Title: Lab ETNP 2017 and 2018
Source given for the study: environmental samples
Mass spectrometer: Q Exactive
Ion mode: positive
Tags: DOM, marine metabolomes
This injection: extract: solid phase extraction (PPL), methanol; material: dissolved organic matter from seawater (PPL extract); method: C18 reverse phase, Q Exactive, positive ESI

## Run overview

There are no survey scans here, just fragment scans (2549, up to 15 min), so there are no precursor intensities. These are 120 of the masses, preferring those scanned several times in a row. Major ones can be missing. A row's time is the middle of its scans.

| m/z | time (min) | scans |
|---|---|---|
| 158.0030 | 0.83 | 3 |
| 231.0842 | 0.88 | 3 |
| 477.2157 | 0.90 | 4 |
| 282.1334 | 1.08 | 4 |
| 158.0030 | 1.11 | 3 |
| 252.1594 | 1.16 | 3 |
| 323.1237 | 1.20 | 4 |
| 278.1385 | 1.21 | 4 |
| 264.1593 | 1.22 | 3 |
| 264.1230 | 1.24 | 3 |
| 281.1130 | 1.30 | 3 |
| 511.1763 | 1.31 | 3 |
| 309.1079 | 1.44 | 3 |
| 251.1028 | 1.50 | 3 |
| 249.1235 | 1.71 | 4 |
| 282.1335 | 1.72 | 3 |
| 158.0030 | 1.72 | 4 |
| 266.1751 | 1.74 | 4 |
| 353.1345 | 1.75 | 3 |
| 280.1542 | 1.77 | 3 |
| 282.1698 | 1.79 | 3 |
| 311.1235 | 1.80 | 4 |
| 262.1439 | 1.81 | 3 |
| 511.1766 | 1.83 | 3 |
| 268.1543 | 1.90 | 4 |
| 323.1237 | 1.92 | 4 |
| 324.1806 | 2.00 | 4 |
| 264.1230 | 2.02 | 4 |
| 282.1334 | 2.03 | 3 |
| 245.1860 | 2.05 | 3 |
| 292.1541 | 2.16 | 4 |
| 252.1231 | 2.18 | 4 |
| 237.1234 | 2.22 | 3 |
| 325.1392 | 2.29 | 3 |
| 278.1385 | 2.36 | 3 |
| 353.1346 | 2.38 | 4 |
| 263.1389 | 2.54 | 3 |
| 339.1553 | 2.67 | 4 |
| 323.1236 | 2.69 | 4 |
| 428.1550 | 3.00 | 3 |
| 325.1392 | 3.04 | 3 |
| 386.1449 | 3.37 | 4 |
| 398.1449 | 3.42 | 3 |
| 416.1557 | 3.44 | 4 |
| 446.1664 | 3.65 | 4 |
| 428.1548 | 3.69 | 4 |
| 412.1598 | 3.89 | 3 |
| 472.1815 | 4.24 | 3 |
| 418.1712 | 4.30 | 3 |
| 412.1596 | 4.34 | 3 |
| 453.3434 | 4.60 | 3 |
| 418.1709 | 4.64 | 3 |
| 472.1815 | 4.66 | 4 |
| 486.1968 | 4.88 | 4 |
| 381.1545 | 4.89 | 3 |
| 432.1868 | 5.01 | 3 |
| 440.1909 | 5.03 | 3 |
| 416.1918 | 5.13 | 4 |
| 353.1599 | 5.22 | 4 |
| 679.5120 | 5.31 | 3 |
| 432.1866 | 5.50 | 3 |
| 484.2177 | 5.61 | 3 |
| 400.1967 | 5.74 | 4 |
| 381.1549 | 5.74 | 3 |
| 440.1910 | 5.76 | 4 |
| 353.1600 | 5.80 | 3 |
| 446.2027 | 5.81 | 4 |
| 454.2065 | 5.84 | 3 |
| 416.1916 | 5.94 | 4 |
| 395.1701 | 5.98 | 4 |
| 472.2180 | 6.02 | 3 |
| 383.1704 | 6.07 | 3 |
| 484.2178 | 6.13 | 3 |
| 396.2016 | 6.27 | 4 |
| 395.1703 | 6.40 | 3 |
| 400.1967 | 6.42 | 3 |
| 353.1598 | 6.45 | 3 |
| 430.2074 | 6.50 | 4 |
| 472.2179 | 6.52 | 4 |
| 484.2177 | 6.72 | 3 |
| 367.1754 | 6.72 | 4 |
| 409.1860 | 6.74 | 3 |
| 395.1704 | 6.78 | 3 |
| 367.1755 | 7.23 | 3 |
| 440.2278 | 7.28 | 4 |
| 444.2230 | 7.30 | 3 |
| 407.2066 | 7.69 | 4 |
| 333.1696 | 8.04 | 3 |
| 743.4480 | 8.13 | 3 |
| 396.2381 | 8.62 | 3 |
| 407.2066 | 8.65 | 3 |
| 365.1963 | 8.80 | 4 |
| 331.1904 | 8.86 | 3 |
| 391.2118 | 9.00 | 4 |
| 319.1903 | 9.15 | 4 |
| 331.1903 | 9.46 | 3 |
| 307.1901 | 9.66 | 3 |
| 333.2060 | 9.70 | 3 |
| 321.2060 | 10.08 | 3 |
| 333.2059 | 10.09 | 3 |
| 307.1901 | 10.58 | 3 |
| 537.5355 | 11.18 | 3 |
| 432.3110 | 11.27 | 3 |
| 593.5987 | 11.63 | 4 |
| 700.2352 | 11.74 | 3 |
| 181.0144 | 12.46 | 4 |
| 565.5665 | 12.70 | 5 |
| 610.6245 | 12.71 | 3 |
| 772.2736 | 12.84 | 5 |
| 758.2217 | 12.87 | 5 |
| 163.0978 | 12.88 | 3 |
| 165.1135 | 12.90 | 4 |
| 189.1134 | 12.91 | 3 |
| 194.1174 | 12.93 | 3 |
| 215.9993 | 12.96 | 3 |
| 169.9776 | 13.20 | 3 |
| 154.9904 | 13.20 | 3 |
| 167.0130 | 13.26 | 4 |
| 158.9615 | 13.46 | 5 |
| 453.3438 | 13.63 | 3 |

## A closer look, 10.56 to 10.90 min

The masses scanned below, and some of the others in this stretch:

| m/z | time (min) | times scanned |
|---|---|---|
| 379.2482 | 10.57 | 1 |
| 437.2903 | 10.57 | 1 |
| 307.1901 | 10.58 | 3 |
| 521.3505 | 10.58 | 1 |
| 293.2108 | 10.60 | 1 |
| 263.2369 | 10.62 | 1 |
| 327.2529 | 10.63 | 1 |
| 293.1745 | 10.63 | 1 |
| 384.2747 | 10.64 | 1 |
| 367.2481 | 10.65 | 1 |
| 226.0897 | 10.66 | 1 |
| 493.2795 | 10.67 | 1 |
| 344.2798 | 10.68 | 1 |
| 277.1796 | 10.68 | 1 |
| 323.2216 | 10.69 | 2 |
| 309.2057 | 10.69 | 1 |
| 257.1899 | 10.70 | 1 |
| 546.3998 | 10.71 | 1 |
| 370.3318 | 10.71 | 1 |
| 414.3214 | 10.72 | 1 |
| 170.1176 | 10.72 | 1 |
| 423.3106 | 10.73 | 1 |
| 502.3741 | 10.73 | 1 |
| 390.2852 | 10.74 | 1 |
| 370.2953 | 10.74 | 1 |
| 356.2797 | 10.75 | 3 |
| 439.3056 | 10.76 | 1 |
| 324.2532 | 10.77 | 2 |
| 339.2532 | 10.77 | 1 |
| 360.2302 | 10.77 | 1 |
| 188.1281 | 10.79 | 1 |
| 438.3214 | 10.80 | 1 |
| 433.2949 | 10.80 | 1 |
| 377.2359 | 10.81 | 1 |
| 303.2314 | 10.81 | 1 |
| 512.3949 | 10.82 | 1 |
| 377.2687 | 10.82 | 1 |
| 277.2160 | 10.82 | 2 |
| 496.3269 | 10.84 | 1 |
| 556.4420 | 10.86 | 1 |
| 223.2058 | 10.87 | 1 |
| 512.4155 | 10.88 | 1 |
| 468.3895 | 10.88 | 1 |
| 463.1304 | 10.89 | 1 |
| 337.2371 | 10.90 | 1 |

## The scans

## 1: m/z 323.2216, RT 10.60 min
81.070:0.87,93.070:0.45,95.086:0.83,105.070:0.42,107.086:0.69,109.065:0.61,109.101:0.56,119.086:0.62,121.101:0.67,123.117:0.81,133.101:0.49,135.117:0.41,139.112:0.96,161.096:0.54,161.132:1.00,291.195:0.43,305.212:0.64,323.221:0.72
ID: The ion is C19H31O4+.
Fragment ions: 81.070 C6H9+; 93.070 C7H9+; 95.086 C7H11+; 105.070 C8H9+; 107.086 C8H11+; 109.065 C7H9O+; 109.101 C8H13+; 119.086 C9H11+; 121.101 C9H13+; 123.117 C9H15+; 135.117 C10H15+; 139.112 C9H15O+; 161.096 C11H13O+; 161.132 C12H17+; 291.195 C18H27O3+; 305.212 C19H29O3+; 323.221 precursor

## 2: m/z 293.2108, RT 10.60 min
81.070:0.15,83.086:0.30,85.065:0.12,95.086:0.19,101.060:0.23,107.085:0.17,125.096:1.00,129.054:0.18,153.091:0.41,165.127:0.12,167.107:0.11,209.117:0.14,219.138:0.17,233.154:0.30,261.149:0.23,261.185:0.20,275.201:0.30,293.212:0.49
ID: The ion is C18H29O3+.
Fragment ions: 81.070 C6H9+; 83.086 C6H11+; 85.065 C5H9O+; 95.086 C7H11+; 101.060 C5H9O2+; 107.085 C8H11+; 125.096 C8H13O+; 129.054 C6H9O3+; 153.091 C9H13O2+; 165.127 C11H17O+; 167.107 C10H15O2+; 209.117 C12H17O3+; 219.138 C14H19O2+; 233.154 C15H21O2+; 261.185 C17H25O2+; 275.201 C18H27O2+; 293.212 precursor

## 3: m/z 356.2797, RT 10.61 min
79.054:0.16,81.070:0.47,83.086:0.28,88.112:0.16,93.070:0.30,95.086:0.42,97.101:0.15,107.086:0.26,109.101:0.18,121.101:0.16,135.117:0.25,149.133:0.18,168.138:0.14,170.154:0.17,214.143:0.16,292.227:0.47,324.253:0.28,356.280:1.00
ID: The ion is C20H38NO4+.
Fragment ions: 79.054 C6H7+; 81.070 C6H9+; 83.086 C6H11+; 88.112 C5H14N+; 93.070 C7H9+; 95.086 C7H11+; 97.101 C7H13+; 107.086 C8H11+; 109.101 C8H13+; 121.101 C9H13+; 135.117 C10H15+; 149.133 C11H17+; 168.138 C10H18NO+; 170.154 C10H20NO+; 214.143 C11H20NO3+; 292.227 C18H30NO2+; 324.253 C19H34NO3+; 356.280 precursor

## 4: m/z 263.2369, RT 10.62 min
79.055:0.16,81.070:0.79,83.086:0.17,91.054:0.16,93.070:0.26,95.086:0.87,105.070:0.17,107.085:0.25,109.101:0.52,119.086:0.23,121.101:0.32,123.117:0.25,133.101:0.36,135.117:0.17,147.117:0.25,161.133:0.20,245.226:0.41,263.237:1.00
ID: The ion is C18H31O+.
Fragment ions: 79.055 C6H7+; 81.070 C6H9+; 83.086 C6H11+; 91.054 C7H7+; 93.070 C7H9+; 95.086 C7H11+; 105.070 C8H9+; 107.085 C8H11+; 109.101 C8H13+; 119.086 C9H11+; 121.101 C9H13+; 123.117 C9H15+; 135.117 C10H15+; 147.117 C11H15+; 161.133 C12H17+; 245.226 C18H29+; 263.237 precursor

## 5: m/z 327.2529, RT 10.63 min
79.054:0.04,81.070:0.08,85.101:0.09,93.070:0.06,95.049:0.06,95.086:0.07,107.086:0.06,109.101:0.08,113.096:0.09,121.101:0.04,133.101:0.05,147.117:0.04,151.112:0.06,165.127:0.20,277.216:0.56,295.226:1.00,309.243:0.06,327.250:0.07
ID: Ion C19H35O4+, likely [M+H]+ of C19H34O4; structure open. Class: Fatty Acyls.
Fragment ions: 81.070 C6H9+; 85.101 C6H13+; 93.070 C7H9+; 95.049 C6H7O+; 95.086 C7H11+; 107.086 C8H11+; 109.101 C8H13+; 113.096 C7H13O+; 151.112 C10H15O+; 165.127 C11H17O+; 277.216 C18H29O2+; 295.226 C18H31O3+; 309.243 C19H33O3+; 327.250 precursor
Ranked candidates for C19H34O4 [M+H]+: methyl 9,12-dioxooctadecanoate, CCCCCCC(=O)CCC(=O)CCCCCCCC(=O)OC, p=0.22; methyl 8,11-dioxooctadecanoate, CCCCCCCC(=O)CCC(=O)CCCCCCC(=O)OC, p=0.03; other, p=0.75

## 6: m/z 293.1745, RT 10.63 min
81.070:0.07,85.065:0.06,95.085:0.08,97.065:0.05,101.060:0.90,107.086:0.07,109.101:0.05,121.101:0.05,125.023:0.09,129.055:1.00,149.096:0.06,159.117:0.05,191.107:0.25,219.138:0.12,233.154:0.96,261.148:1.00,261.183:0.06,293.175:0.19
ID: Ion C17H25O4+, likely [M+H]+ of C17H24O4; structure open.
Fragment ions: 81.070 C6H9+; 85.065 C5H9O+; 95.085 C7H11+; 97.065 C6H9O+; 101.060 C5H9O2+; 107.086 C8H11+; 109.101 C8H13+; 121.101 C9H13+; 125.023 C6H5O3+; 129.055 C6H9O3+; 149.096 C10H13O+; 159.117 C12H15+; 191.107 C12H15O2+; 219.138 C14H19O2+; 233.154 C15H21O2+; 261.148 C16H21O3+; 293.175 precursor
Ranked candidates for C17H24O4 [M+H]+: COC(=O)CCCC(=O)c1cc(C(C)C)c(OC)cc1C, p=0.11; methyl 5-(4-ethoxy-2,3,6-trimethylphenyl)-5-oxopentanoate, CCOc1cc(C)c(C(=O)CCCC(=O)OC)c(C)c1C, p=0.06; other, p=0.83

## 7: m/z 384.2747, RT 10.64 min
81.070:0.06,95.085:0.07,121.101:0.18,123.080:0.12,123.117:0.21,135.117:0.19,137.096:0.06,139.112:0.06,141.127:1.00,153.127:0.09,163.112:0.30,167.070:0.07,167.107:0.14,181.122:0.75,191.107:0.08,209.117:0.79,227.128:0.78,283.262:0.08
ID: The ion is C21H38NO5+.
Fragment ions: 81.070 C6H9+; 95.085 C7H11+; 121.101 C9H13+; 123.080 C8H11O+; 123.117 C9H15+; 135.117 C10H15+; 137.096 C9H13O+; 139.112 C9H15O+; 141.127 C9H17O+; 153.127 C10H17O+; 163.112 C11H15O+; 167.070 C9H11O3+; 167.107 C10H15O2+; 181.122 C11H17O2+; 191.107 C12H15O2+; 209.117 C12H17O3+; 227.128 C12H19O4+; 283.262 C18H35O2+

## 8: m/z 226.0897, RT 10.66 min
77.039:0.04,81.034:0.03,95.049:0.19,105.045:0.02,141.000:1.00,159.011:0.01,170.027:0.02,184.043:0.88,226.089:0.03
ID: Ion C11H16NO2S+, likely [M+H]+ of C11H15NO2S; structure open. Class: Benzene and substituted derivatives.
Fragment ions: 95.049 C6H7O+; 141.000 C6H5O2S+; 184.043 C8H10NO2S+; 226.089 precursor
Ranked candidates for C11H15NO2S [M+H]+: N-pent-4-en-2-ylbenzenesulfonamide, C=CCC(C)NS(=O)(=O)c1ccccc1, p=0.10; other, p=0.90

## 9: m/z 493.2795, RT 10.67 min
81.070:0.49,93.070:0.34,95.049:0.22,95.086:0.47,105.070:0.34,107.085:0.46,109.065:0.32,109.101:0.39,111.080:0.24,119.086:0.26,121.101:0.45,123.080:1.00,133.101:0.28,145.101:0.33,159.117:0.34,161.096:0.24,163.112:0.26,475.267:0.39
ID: The ion is C27H41O8+.
Fragment ions: 81.070 C6H9+; 93.070 C7H9+; 95.049 C6H7O+; 95.086 C7H11+; 105.070 C8H9+; 107.085 C8H11+; 109.065 C7H9O+; 109.101 C8H13+; 111.080 C7H11O+; 119.086 C9H11+; 121.101 C9H13+; 123.080 C8H11O+; 145.101 C11H13+; 159.117 C12H15+; 161.096 C11H13O+; 163.112 C11H15O+; 475.267 C27H39O7+

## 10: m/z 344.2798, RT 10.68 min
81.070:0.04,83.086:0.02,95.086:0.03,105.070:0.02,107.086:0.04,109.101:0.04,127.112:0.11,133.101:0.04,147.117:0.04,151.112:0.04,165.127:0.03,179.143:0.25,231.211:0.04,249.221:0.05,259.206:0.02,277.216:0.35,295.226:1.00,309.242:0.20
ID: Comes out with scan 5, and the two masses fit one molecule, C19H34O4, as [M+H]+ there and [M+NH4]+ here. The ion is then C19H38NO4+.
Fragment ions: 109.101 C8H13+; 127.112 C8H15O+; 147.117 C11H15+; 179.143 C12H19O+; 231.211 C17H27+; 249.221 C17H29O+; 277.216 C18H29O2+; 295.226 C18H31O3+; 309.242 C19H33O3+

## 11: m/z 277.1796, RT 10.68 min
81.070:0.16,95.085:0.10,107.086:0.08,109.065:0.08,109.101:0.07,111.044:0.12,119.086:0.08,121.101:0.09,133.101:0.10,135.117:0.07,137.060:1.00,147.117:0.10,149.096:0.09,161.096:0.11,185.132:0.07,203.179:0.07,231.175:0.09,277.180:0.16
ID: The ion is C17H25O3+.
Fragment ions: 81.070 C6H9+; 95.085 C7H11+; 107.086 C8H11+; 109.065 C7H9O+; 109.101 C8H13+; 111.044 C6H7O2+; 119.086 C9H11+; 121.101 C9H13+; 135.117 C10H15+; 137.060 C8H9O2+; 147.117 C11H15+; 149.096 C10H13O+; 161.096 C11H13O+; 185.132 C14H17+; 203.179 C15H23+; 231.175 C16H23O+; 277.180 precursor

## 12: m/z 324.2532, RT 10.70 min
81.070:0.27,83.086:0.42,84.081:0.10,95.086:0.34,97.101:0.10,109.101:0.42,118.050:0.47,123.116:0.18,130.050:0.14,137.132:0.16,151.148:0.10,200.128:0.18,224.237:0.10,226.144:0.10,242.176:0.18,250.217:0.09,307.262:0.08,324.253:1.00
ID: The ion is C19H34NO3+.
Fragment ions: 81.070 C6H9+; 83.086 C6H11+; 84.081 C5H10N+; 95.086 C7H11+; 97.101 C7H13+; 109.101 C8H13+; 118.050 C4H8NO3+; 123.116 C9H15+; 130.050 C5H8NO3+; 137.132 C10H17+; 151.148 C11H19+; 200.128 C10H18NO3+; 224.237 C15H30N+; 226.144 C12H20NO3+; 242.176 C13H24NO3+; 250.217 C16H28NO+; 324.253 precursor

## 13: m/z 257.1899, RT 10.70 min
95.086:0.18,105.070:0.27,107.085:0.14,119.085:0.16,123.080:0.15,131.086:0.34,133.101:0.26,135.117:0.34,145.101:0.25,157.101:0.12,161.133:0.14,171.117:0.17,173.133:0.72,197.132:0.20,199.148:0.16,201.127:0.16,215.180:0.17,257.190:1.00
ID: The ion is C18H25O+.
Fragment ions: 95.086 C7H11+; 105.070 C8H9+; 107.085 C8H11+; 119.085 C9H11+; 123.080 C8H11O+; 131.086 C10H11+; 135.117 C10H15+; 145.101 C11H13+; 157.101 C12H13+; 161.133 C12H17+; 171.117 C13H15+; 173.133 C13H17+; 197.132 C15H17+; 199.148 C15H19+; 201.127 C14H17O+; 215.180 C16H23+; 257.190 precursor

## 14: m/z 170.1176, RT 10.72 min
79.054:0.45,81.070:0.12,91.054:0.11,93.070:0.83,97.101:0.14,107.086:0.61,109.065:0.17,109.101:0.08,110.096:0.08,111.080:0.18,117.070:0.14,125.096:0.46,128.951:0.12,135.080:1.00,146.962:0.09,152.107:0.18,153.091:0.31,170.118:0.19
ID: The ion is C9H16NO2+.
Fragment ions: 79.054 C6H7+; 81.070 C6H9+; 91.054 C7H7+; 93.070 C7H9+; 97.101 C7H13+; 107.086 C8H11+; 109.065 C7H9O+; 109.101 C8H13+; 110.096 C7H12N+; 111.080 C7H11O+; 117.070 C9H9+; 125.096 C8H13O+; 135.080 C9H11O+; 152.107 C9H14NO+; 153.091 C9H13O2+; 170.118 precursor

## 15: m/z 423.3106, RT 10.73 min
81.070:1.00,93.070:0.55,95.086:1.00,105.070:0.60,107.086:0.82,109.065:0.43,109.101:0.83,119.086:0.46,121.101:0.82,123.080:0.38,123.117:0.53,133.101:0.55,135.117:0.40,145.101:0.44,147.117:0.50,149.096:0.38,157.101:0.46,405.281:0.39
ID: Ion C25H43O5+, likely [M+H]+ of C25H42O5; structure open.
Fragment ions: 81.070 C6H9+; 93.070 C7H9+; 95.086 C7H11+; 105.070 C8H9+; 107.086 C8H11+; 109.065 C7H9O+; 109.101 C8H13+; 119.086 C9H11+; 121.101 C9H13+; 123.080 C8H11O+; 123.117 C9H15+; 135.117 C10H15+; 145.101 C11H13+; 147.117 C11H15+; 149.096 C10H13O+; 157.101 C12H13+

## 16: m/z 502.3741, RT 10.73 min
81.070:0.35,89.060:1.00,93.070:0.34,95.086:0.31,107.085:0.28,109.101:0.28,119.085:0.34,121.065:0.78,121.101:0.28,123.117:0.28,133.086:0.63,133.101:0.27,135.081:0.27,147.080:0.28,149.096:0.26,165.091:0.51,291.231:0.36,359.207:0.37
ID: The ion is C27H52NO7+.
Fragment ions: 81.070 C6H9+; 93.070 C7H9+; 95.086 C7H11+; 107.085 C8H11+; 109.101 C8H13+; 119.085 C9H11+; 121.065 C8H9O+; 121.101 C9H13+; 123.117 C9H15+; 135.081 C9H11O+; 147.080 C10H11O+; 149.096 C10H13O+; 165.091 C10H13O2+; 359.207 C18H31O7+

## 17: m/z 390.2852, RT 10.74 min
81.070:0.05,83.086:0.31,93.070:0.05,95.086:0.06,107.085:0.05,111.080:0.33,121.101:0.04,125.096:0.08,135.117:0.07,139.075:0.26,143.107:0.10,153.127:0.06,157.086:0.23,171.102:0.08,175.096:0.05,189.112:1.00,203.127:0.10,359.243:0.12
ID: Ion C20H40NO6+, likely [M+NH4]+ of C20H36O6; structure open.
Fragment ions: 81.070 C6H9+; 83.086 C6H11+; 93.070 C7H9+; 95.086 C7H11+; 107.085 C8H11+; 111.080 C7H11O+; 121.101 C9H13+; 125.096 C8H13O+; 135.117 C10H15+; 139.075 C8H11O2+; 143.107 C8H15O2+; 153.127 C10H17O+; 157.086 C8H13O3+; 171.102 C9H15O3+; 175.096 C8H15O4+; 189.112 C9H17O4+; 203.127 C10H19O4+; 359.243 C19H35O6+

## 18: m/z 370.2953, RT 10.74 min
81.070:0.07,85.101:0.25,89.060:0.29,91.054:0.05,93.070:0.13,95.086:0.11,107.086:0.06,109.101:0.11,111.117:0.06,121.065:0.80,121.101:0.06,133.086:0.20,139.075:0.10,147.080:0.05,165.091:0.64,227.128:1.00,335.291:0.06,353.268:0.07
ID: Ion C21H40NO4+, likely [M+NH4]+ of C21H36O4; structure open. Class: Phenol ethers.
Fragment ions: 81.070 C6H9+; 85.101 C6H13+; 91.054 C7H7+; 93.070 C7H9+; 95.086 C7H11+; 107.086 C8H11+; 109.101 C8H13+; 111.117 C8H15+; 121.065 C8H9O+; 121.101 C9H13+; 139.075 C8H11O2+; 147.080 C10H11O+; 165.091 C10H13O2+; 227.128 C12H19O4+; 353.268 C21H37O4+
Ranked candidates for C21H36O4 [M+NH4]+: CCCCCCC(C)(C)c1ccc(OCCOCCOCCO)cc1, p=0.29; other, p=0.71

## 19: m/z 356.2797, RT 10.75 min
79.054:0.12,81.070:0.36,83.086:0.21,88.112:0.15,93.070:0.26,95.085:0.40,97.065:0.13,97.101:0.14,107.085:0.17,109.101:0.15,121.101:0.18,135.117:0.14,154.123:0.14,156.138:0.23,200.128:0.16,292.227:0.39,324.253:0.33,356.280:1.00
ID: The ion is C20H38NO4+.
Fragment ions: 79.054 C6H7+; 81.070 C6H9+; 83.086 C6H11+; 88.112 C5H14N+; 93.070 C7H9+; 95.085 C7H11+; 97.065 C6H9O+; 97.101 C7H13+; 107.085 C8H11+; 109.101 C8H13+; 121.101 C9H13+; 135.117 C10H15+; 154.123 C9H16NO+; 156.138 C9H18NO+; 200.128 C10H18NO3+; 292.227 C18H30NO2+; 324.253 C19H34NO3+; 356.280 precursor

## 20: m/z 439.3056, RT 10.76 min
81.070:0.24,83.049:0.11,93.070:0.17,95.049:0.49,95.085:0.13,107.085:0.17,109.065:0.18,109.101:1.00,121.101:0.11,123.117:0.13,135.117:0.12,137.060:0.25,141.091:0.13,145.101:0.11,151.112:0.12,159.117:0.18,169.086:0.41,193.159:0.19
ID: Ion C25H43O6+, likely [M+H]+ of C25H42O6; structure open.
Fragment ions: 81.070 C6H9+; 83.049 C5H7O+; 93.070 C7H9+; 95.049 C6H7O+; 95.085 C7H11+; 107.085 C8H11+; 109.065 C7H9O+; 109.101 C8H13+; 121.101 C9H13+; 123.117 C9H15+; 135.117 C10H15+; 137.060 C8H9O2+; 141.091 C8H13O2+; 145.101 C11H13+; 151.112 C10H15O+; 159.117 C12H15+; 169.086 C9H13O3+; 193.159 C13H21O+

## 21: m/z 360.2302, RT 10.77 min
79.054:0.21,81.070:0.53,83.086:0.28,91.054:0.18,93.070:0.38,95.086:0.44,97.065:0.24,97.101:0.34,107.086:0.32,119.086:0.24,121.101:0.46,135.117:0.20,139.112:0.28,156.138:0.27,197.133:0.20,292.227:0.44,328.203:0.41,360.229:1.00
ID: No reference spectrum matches. Tentative formulas, best first: C18H35NO4P+, score 0.12. Small ions: 156.138 C9H18NO+, 139.112 C9H15O+, 135.117 C10H15+, 121.101 C9H13+, 119.086 C9H11+, 107.086 C8H11+, 97.101 C7H13+, 97.065 C6H9O+, 95.086 C7H11+, 93.070 C7H9+, 91.054 C7H7+, 83.086 C6H11+, 81.070 C6H9+, 79.054 C6H7+. Often a marker: 91.054 (benzyl or tropylium); isomers are possible.

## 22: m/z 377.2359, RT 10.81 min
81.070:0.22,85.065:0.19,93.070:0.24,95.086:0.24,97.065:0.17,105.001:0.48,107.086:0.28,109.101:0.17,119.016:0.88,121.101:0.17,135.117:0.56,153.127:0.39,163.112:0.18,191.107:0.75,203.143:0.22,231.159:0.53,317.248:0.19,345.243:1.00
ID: Ion C19H37O5S+, likely [M+H]+ of C19H36O5S; structure open.
Fragment ions: 81.070 C6H9+; 85.065 C5H9O+; 93.070 C7H9+; 95.086 C7H11+; 97.065 C6H9O+; 105.001 C3H5O2S+; 107.086 C8H11+; 109.101 C8H13+; 119.016 C4H7O2S+; 121.101 C9H13+; 135.117 C10H15+; 153.127 C10H17O+; 163.112 C11H15O+; 191.107 C12H15O2+; 203.143 C14H19O+; 231.159 C12H23O4+

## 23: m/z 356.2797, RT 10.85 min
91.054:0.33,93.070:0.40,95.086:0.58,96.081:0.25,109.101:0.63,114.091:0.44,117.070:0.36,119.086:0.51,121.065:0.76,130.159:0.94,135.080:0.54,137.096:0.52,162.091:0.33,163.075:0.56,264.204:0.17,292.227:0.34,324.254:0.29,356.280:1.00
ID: Ion C20H38NO4+, likely [M+H]+ of C20H37NO4; structure open.
Fragment ions: 91.054 C7H7+; 93.070 C7H9+; 95.086 C7H11+; 96.081 C6H10N+; 109.101 C8H13+; 114.091 C6H12NO+; 117.070 C9H9+; 119.086 C9H11+; 121.065 C8H9O+; 130.159 C8H20N+; 135.080 C9H11O+; 137.096 C9H13O+; 162.091 C10H12NO+; 163.075 C10H11O2+; 292.227 C18H30NO2+; 324.254 C19H34NO3+; 356.280 precursor

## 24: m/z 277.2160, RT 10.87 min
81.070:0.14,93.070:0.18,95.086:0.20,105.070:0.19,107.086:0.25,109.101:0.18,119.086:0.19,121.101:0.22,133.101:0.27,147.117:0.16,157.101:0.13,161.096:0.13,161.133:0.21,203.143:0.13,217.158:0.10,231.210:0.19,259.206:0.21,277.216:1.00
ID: The ion is C18H29O2+. Class: Fatty Acyls.
Fragment ions: 81.070 C6H9+; 93.070 C7H9+; 95.086 C7H11+; 105.070 C8H9+; 107.086 C8H11+; 109.101 C8H13+; 119.086 C9H11+; 121.101 C9H13+; 147.117 C11H15+; 161.096 C11H13O+; 161.133 C12H17+; 203.143 C14H19O+; 217.158 C15H21O+; 231.210 C17H27+; 259.206 C18H27O+; 277.216 precursor

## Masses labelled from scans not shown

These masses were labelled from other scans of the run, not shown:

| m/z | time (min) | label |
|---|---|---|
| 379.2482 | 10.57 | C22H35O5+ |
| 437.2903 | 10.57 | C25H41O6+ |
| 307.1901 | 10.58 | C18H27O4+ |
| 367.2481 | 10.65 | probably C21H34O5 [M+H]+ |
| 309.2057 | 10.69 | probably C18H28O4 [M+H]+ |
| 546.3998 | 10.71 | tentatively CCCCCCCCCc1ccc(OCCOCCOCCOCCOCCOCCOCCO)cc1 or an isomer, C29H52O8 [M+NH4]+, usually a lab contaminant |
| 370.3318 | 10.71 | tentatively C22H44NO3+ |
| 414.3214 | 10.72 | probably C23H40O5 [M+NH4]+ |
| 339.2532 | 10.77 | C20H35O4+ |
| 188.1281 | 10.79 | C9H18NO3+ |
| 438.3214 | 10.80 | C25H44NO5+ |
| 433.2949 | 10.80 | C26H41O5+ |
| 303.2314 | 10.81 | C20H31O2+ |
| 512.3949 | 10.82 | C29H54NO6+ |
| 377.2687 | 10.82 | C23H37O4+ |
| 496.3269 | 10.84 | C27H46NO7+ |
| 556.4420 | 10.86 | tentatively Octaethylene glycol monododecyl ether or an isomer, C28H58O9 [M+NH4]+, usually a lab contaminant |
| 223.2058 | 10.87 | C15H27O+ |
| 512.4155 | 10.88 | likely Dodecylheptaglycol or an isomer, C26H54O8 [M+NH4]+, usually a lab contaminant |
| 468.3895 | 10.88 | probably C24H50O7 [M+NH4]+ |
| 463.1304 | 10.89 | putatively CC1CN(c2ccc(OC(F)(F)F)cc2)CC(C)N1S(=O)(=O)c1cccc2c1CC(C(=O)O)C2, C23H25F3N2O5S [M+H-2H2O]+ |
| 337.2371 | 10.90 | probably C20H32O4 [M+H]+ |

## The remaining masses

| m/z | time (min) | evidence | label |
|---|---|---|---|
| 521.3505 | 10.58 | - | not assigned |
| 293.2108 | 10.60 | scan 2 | C18H29O3+ |
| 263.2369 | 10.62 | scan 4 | C18H31O+ |
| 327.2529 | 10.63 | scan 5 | probably C19H34O4 [M+H]+ |
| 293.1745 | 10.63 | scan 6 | probably C17H24O4 [M+H]+ |
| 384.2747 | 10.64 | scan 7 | C21H38NO5+ |
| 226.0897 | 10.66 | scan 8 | probably C11H15NO2S [M+H]+ |
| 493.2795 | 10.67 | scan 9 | C27H41O8+ |
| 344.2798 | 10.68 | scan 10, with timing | probably [M+NH4]+ of the molecule that gives 327.2529 (C19H34O4) |
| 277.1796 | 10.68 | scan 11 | C17H25O3+ |
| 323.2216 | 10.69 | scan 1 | C19H31O4+ |
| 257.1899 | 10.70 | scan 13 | C18H25O+ |
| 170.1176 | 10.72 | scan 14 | C9H16NO2+ |
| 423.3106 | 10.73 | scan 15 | probably C25H42O5 [M+H]+ |
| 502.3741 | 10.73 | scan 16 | C27H52NO7+ |
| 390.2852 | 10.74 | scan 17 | probably C20H36O6 [M+NH4]+ |
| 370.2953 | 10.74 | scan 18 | probably C21H36O4 [M+NH4]+ |
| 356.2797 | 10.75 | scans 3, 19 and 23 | probably C20H37NO4 [M+H]+ |
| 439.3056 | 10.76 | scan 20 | probably C25H42O6 [M+H]+ |
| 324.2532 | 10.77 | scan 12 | C19H34NO3+ |
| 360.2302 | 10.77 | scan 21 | not assigned |
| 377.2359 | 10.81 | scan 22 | probably C19H36O5S [M+H]+ |
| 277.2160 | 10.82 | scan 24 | C18H29O2+ |

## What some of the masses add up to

- At 10.63 min, 2 masses probably come from one molecule, C19H34O4: 327.2529 [M+H]+ and 344.2798 [M+NH4]+.